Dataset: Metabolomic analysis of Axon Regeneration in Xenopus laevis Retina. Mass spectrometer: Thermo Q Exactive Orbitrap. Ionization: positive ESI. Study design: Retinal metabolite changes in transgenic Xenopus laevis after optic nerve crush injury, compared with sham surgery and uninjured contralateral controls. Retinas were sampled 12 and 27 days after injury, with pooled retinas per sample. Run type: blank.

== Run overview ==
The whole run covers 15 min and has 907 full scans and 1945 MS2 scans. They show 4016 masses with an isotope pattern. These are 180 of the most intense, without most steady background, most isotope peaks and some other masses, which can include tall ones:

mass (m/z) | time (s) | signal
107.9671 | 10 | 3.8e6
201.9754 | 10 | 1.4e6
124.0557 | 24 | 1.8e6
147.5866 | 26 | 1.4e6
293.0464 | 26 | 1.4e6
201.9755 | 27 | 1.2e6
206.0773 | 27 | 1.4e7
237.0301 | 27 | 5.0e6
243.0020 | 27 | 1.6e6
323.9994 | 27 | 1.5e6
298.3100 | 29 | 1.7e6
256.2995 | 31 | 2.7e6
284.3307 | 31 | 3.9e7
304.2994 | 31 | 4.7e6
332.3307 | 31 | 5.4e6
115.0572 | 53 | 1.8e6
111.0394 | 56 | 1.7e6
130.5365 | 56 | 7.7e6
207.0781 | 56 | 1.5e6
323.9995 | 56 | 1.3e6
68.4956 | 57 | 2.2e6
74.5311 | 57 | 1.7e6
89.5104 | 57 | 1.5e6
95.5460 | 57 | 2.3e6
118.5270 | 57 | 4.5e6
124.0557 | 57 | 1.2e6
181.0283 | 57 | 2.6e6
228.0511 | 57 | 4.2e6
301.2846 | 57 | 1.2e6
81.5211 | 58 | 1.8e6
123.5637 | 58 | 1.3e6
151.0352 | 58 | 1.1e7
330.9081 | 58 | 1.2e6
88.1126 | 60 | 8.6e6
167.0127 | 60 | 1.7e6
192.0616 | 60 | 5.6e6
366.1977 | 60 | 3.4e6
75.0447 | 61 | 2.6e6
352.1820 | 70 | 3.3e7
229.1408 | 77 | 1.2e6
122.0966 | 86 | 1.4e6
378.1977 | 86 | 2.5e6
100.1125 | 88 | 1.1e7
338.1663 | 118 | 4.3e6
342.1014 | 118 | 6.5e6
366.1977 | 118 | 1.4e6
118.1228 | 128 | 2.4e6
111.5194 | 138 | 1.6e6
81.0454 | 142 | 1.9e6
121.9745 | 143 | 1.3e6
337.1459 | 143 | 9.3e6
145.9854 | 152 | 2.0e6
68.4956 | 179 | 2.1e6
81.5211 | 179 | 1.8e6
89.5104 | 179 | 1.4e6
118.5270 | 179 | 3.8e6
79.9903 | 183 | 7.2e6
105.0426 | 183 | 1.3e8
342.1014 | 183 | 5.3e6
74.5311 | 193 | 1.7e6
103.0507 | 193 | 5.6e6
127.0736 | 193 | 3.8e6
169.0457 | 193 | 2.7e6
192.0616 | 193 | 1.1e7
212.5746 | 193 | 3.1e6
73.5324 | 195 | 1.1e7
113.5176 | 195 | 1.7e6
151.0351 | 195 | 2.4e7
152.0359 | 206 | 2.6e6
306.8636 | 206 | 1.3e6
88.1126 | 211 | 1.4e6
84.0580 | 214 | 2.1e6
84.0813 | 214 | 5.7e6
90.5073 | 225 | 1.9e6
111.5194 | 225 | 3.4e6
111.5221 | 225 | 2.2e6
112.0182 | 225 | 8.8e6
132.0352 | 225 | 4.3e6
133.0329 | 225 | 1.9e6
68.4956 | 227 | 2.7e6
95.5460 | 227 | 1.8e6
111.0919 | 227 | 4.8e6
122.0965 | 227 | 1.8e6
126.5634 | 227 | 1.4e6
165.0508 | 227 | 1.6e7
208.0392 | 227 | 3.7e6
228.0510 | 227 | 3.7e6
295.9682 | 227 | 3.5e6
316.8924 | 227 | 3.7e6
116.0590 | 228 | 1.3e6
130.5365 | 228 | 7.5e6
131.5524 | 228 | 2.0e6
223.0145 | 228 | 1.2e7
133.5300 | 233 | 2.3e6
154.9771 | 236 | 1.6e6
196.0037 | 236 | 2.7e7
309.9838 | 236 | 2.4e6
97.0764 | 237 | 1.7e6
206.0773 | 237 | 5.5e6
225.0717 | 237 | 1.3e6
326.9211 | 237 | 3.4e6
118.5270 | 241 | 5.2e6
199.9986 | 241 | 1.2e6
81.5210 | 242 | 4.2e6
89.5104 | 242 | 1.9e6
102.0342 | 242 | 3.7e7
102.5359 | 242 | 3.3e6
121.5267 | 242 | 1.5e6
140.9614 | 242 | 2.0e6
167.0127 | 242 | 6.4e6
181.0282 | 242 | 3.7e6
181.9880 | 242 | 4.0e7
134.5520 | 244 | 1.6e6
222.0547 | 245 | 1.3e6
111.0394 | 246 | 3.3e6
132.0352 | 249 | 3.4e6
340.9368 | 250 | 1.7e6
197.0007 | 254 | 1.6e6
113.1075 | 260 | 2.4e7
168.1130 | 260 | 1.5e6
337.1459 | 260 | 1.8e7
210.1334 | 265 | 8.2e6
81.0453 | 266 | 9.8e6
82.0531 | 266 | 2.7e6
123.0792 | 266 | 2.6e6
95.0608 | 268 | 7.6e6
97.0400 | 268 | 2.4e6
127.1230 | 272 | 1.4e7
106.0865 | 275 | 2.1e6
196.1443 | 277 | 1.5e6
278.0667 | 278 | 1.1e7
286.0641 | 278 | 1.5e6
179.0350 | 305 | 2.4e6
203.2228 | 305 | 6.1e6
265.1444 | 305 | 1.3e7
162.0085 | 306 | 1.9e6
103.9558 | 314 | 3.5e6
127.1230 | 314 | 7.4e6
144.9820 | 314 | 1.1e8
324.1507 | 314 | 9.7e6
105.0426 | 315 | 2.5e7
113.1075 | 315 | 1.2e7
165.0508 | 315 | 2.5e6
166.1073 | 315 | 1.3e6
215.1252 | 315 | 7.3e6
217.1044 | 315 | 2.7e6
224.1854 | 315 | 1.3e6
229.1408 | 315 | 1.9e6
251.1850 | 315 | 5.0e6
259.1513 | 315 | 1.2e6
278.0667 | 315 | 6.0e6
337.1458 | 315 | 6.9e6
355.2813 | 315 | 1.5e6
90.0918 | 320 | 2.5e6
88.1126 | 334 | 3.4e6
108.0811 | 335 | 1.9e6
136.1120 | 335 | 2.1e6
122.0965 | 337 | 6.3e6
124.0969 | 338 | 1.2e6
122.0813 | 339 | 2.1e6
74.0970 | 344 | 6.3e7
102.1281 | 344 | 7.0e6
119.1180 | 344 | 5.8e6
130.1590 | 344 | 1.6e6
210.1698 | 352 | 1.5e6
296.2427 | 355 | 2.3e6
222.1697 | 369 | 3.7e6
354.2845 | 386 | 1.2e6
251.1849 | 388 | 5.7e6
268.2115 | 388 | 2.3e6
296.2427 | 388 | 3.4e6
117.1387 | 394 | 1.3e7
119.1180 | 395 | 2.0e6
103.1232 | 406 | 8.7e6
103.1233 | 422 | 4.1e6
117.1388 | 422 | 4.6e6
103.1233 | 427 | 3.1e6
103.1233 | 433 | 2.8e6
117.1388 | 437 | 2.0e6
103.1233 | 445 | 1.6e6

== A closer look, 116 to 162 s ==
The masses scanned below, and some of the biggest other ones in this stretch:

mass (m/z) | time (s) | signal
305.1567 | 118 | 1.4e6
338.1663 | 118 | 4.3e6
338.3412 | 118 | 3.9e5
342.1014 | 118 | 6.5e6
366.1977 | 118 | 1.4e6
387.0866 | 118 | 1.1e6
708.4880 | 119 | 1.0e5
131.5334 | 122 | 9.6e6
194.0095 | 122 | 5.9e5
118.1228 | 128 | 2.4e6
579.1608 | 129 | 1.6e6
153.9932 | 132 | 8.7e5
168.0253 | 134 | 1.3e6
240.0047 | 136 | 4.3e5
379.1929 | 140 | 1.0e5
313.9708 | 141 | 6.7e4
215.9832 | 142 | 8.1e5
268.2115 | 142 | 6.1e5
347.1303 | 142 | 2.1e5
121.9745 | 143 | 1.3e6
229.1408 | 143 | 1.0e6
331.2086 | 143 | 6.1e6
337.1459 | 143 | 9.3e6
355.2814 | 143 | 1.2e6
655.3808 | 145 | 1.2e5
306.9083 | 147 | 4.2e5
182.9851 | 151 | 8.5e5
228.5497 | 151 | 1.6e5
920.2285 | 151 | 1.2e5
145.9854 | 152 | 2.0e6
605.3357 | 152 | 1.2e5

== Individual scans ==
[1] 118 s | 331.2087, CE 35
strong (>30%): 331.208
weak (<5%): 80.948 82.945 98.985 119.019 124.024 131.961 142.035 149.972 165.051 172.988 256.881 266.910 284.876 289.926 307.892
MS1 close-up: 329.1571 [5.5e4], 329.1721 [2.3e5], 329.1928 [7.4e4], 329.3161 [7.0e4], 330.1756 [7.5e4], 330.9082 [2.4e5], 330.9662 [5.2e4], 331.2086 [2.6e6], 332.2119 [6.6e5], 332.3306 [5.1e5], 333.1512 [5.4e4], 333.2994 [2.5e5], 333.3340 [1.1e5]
Best ion formula, uncertain: C15H32NaO6+. Another ion of the same compound would help confirm this.

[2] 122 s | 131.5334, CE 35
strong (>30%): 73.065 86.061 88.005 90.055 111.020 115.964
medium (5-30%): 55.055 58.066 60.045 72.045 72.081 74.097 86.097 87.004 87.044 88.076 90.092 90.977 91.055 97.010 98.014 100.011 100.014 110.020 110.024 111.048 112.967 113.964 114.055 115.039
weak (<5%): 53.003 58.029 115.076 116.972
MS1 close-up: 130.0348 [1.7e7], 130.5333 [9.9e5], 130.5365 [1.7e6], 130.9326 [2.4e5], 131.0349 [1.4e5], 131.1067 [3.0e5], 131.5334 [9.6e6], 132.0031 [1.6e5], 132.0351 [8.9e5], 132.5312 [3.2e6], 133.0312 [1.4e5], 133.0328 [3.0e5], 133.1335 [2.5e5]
No confident match or formula.

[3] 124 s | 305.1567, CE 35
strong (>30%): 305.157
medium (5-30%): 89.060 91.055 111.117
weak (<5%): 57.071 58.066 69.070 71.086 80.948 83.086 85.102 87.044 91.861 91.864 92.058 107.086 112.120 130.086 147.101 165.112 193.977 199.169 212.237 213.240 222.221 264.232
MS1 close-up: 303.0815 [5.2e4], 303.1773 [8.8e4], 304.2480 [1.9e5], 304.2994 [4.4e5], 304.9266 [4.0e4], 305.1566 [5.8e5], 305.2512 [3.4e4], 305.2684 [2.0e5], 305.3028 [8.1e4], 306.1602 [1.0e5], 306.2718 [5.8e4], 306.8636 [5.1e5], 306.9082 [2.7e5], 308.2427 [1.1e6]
Likely Hexaethylene glycol, OCCOCCOCCOCCOCCOCCO (C12H26O7, [M+Na]+). Class: Organooxygen compounds. Another ion of the same compound would help confirm this.
Peaks:
  57.071 C4H9+
  69.070 C5H9+
  71.086 C5H11+
  83.086 C6H11+
  85.102 C6H13+
  87.044 C4H7O2+
  89.060 C4H9O2+ (*CCOCCO)
  91.055 C7H7+
  107.086 C8H11+
  111.117 C8H15+
  147.101 C7H15O3+ (C5H11NaO4 lost)
  165.112 C7H17O4+ (*COCCOCCOCCO)
  305.157 precursor

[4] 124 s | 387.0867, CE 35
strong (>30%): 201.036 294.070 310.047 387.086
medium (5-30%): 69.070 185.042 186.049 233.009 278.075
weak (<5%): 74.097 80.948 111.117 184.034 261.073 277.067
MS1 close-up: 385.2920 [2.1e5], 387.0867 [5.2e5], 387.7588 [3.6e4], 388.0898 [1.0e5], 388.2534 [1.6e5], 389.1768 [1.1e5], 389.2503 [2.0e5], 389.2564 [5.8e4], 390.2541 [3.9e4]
Best ion formula, uncertain: C24H19OS2+.

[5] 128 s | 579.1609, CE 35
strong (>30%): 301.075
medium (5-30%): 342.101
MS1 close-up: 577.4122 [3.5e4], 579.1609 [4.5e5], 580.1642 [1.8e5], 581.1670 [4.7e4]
Best ion formula, uncertain: C36H30NaO2P2+.

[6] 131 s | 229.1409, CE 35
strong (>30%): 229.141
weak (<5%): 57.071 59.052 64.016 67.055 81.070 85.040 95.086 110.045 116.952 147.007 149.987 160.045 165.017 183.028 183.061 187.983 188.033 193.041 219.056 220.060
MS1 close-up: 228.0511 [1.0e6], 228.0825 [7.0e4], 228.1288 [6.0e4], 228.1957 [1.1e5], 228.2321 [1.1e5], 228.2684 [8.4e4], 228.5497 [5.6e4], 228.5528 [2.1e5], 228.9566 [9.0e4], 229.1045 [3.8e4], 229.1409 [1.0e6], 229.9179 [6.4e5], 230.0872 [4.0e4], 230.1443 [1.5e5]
Unknown.

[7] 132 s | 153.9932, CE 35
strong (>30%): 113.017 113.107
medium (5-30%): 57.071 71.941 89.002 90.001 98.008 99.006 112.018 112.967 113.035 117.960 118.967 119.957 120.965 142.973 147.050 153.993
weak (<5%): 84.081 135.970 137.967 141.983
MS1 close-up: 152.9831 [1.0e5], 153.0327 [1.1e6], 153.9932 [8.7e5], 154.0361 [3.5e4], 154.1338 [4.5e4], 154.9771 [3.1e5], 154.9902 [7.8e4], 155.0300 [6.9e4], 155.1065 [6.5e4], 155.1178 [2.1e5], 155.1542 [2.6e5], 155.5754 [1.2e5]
No annotation.

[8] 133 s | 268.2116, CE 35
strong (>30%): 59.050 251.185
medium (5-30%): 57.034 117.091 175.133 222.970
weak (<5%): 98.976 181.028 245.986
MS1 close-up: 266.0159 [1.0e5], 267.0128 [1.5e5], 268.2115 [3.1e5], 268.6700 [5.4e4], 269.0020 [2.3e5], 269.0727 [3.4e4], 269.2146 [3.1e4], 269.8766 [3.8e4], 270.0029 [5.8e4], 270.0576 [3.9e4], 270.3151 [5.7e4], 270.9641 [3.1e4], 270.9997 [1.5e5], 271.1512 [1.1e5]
Likely formula C12H26O5 ([M+NH4]+, ion C12H30NO5+). Class: Organooxygen compounds.
Peaks:
  57.034 C3H5O+
  59.050 C3H7O+
  117.091 C6H13O2+
  175.133 C9H19O3+
  251.185 C12H27O5+ (NH3 lost)
Ranked candidates for C12H26O5 [M+NH4]+:
  Tetrapropylene glycol, CC(O)COC(C)COC(C)COC(C)CO 0.30
  3-[3-[3-(3-hydroxypropoxy)propoxy]propoxy]propan-1-ol, OCCCOCCCOCCCOCCCO 0.26
  CC(O)COCC(C)OC(C)COCC(C)O 0.04
  something else 0.40

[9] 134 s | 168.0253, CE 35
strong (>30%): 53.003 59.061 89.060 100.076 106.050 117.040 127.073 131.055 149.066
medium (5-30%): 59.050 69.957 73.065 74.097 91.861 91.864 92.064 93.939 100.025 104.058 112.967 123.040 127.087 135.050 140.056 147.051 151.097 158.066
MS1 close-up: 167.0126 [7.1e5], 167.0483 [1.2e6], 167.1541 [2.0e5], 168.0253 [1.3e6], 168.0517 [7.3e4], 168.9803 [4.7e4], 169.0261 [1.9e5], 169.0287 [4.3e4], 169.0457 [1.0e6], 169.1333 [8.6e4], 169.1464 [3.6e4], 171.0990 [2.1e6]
No confident match or formula.

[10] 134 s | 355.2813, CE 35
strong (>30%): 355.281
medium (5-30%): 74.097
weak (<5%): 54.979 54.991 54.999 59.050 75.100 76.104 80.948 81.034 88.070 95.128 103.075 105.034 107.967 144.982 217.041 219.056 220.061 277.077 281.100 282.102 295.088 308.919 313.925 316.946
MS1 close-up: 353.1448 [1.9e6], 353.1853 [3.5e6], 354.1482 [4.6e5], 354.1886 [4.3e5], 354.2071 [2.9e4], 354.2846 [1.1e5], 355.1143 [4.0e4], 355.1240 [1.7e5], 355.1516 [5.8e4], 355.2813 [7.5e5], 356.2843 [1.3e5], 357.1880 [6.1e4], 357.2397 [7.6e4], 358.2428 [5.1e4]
Best ion formula, uncertain: C19H40NaO4+. Another ion of the same compound would help confirm this.

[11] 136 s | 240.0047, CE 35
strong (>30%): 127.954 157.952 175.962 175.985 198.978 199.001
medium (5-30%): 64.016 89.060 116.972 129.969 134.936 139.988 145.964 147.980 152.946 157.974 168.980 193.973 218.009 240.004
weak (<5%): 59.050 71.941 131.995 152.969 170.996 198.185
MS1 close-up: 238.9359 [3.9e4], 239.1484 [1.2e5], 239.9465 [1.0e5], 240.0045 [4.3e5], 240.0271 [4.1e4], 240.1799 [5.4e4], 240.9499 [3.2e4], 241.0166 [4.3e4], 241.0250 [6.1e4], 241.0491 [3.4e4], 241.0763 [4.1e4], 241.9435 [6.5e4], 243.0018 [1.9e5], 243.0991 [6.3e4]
Reads as inorganic or metal-containing ion.

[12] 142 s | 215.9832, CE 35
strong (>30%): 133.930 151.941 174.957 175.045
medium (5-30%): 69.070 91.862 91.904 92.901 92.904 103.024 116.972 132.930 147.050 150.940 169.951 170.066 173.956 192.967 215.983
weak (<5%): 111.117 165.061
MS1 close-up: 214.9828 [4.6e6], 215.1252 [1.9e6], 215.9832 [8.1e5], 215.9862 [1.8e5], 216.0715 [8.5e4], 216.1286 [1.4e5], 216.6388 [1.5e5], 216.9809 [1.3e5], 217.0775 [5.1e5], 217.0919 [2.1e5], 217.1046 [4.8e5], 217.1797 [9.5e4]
Reads as inorganic or metal-containing ion. The spectrum may be mixed.

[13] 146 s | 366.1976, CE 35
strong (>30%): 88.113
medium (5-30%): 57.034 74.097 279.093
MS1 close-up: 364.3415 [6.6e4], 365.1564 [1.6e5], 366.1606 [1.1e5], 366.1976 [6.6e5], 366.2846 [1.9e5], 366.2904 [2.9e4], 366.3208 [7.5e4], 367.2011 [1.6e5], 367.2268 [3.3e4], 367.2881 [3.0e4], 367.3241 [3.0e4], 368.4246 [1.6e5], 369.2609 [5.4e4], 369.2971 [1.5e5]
Formula candidates: C22H25FN3O+ 0.32. By mass alone: 88.113 C5H14N+, 74.097 C4H12N+.

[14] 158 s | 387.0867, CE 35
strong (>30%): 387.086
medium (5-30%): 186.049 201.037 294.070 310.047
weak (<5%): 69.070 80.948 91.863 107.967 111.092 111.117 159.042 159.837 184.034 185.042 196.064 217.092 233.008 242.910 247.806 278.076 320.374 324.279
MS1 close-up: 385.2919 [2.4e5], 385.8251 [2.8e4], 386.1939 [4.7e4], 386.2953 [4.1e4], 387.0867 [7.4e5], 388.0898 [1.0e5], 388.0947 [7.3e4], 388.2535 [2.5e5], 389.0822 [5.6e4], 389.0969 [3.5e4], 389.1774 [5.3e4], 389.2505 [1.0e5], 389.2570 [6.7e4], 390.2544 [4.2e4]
Best ion formula, uncertain: C24H19OS2+.

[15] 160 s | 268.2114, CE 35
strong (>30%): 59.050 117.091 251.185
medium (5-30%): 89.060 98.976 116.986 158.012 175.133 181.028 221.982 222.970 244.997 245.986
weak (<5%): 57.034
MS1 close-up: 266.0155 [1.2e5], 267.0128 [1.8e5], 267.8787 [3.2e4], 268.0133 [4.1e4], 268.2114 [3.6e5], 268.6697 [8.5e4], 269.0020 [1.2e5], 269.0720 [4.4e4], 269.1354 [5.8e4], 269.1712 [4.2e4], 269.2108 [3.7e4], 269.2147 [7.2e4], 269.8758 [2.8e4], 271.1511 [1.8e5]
Likely formula C12H26O5 ([M+NH4]+, ion C12H30NO5+). Class: Organooxygen compounds.
Peaks:
  57.034 C3H5O+
  59.050 C3H7O+
  89.060 C4H9O2+
  117.091 C6H13O2+
  175.133 C9H19O3+
  251.185 C12H27O5+ (NH3 lost)
Ranked candidates for C12H26O5 [M+NH4]+:
  Tetrapropylene glycol, CC(O)COC(C)COC(C)COC(C)CO 0.30
  3-[3-[3-(3-hydroxypropoxy)propoxy]propoxy]propan-1-ol, OCCCOCCCOCCCOCCCO 0.26
  CC(O)COCC(C)OC(C)COCC(C)O 0.04
  something else 0.40

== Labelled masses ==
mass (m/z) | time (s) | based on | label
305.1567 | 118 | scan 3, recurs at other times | likely Hexaethylene glycol, C12H26O7 [M+Na]+, usually a lab contaminant (perhaps background, or a peak's tail)
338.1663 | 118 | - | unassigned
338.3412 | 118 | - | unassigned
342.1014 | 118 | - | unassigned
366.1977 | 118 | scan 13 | unassigned
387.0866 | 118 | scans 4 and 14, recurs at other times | tentatively C24H19OS2+ (perhaps background, or a peak's tail)
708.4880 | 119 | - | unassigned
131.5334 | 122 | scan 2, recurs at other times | unassigned (perhaps background, or a peak's tail)
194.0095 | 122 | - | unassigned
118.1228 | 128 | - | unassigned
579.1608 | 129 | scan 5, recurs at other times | tentatively C36H30NaO2P2+ (perhaps background, or a peak's tail)
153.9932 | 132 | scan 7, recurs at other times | unassigned (perhaps background, or a peak's tail)
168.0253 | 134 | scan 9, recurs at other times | unassigned (perhaps background, or a peak's tail)
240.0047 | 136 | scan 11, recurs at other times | probably an inorganic or metal-containing ion (perhaps background, or a peak's tail)
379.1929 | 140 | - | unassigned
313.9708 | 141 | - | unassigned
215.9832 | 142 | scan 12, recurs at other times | probably an inorganic or metal-containing ion (perhaps background, or a peak's tail)
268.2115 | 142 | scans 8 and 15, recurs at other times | probably C12H26O5 [M+NH4]+ (perhaps background, or a peak's tail)
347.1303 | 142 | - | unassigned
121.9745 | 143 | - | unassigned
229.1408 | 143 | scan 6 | unassigned
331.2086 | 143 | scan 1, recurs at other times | tentatively C15H32NaO6+ (perhaps background, or a peak's tail)
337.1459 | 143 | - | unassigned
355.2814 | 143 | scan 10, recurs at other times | tentatively C19H40NaO4+ (perhaps background, or a peak's tail)
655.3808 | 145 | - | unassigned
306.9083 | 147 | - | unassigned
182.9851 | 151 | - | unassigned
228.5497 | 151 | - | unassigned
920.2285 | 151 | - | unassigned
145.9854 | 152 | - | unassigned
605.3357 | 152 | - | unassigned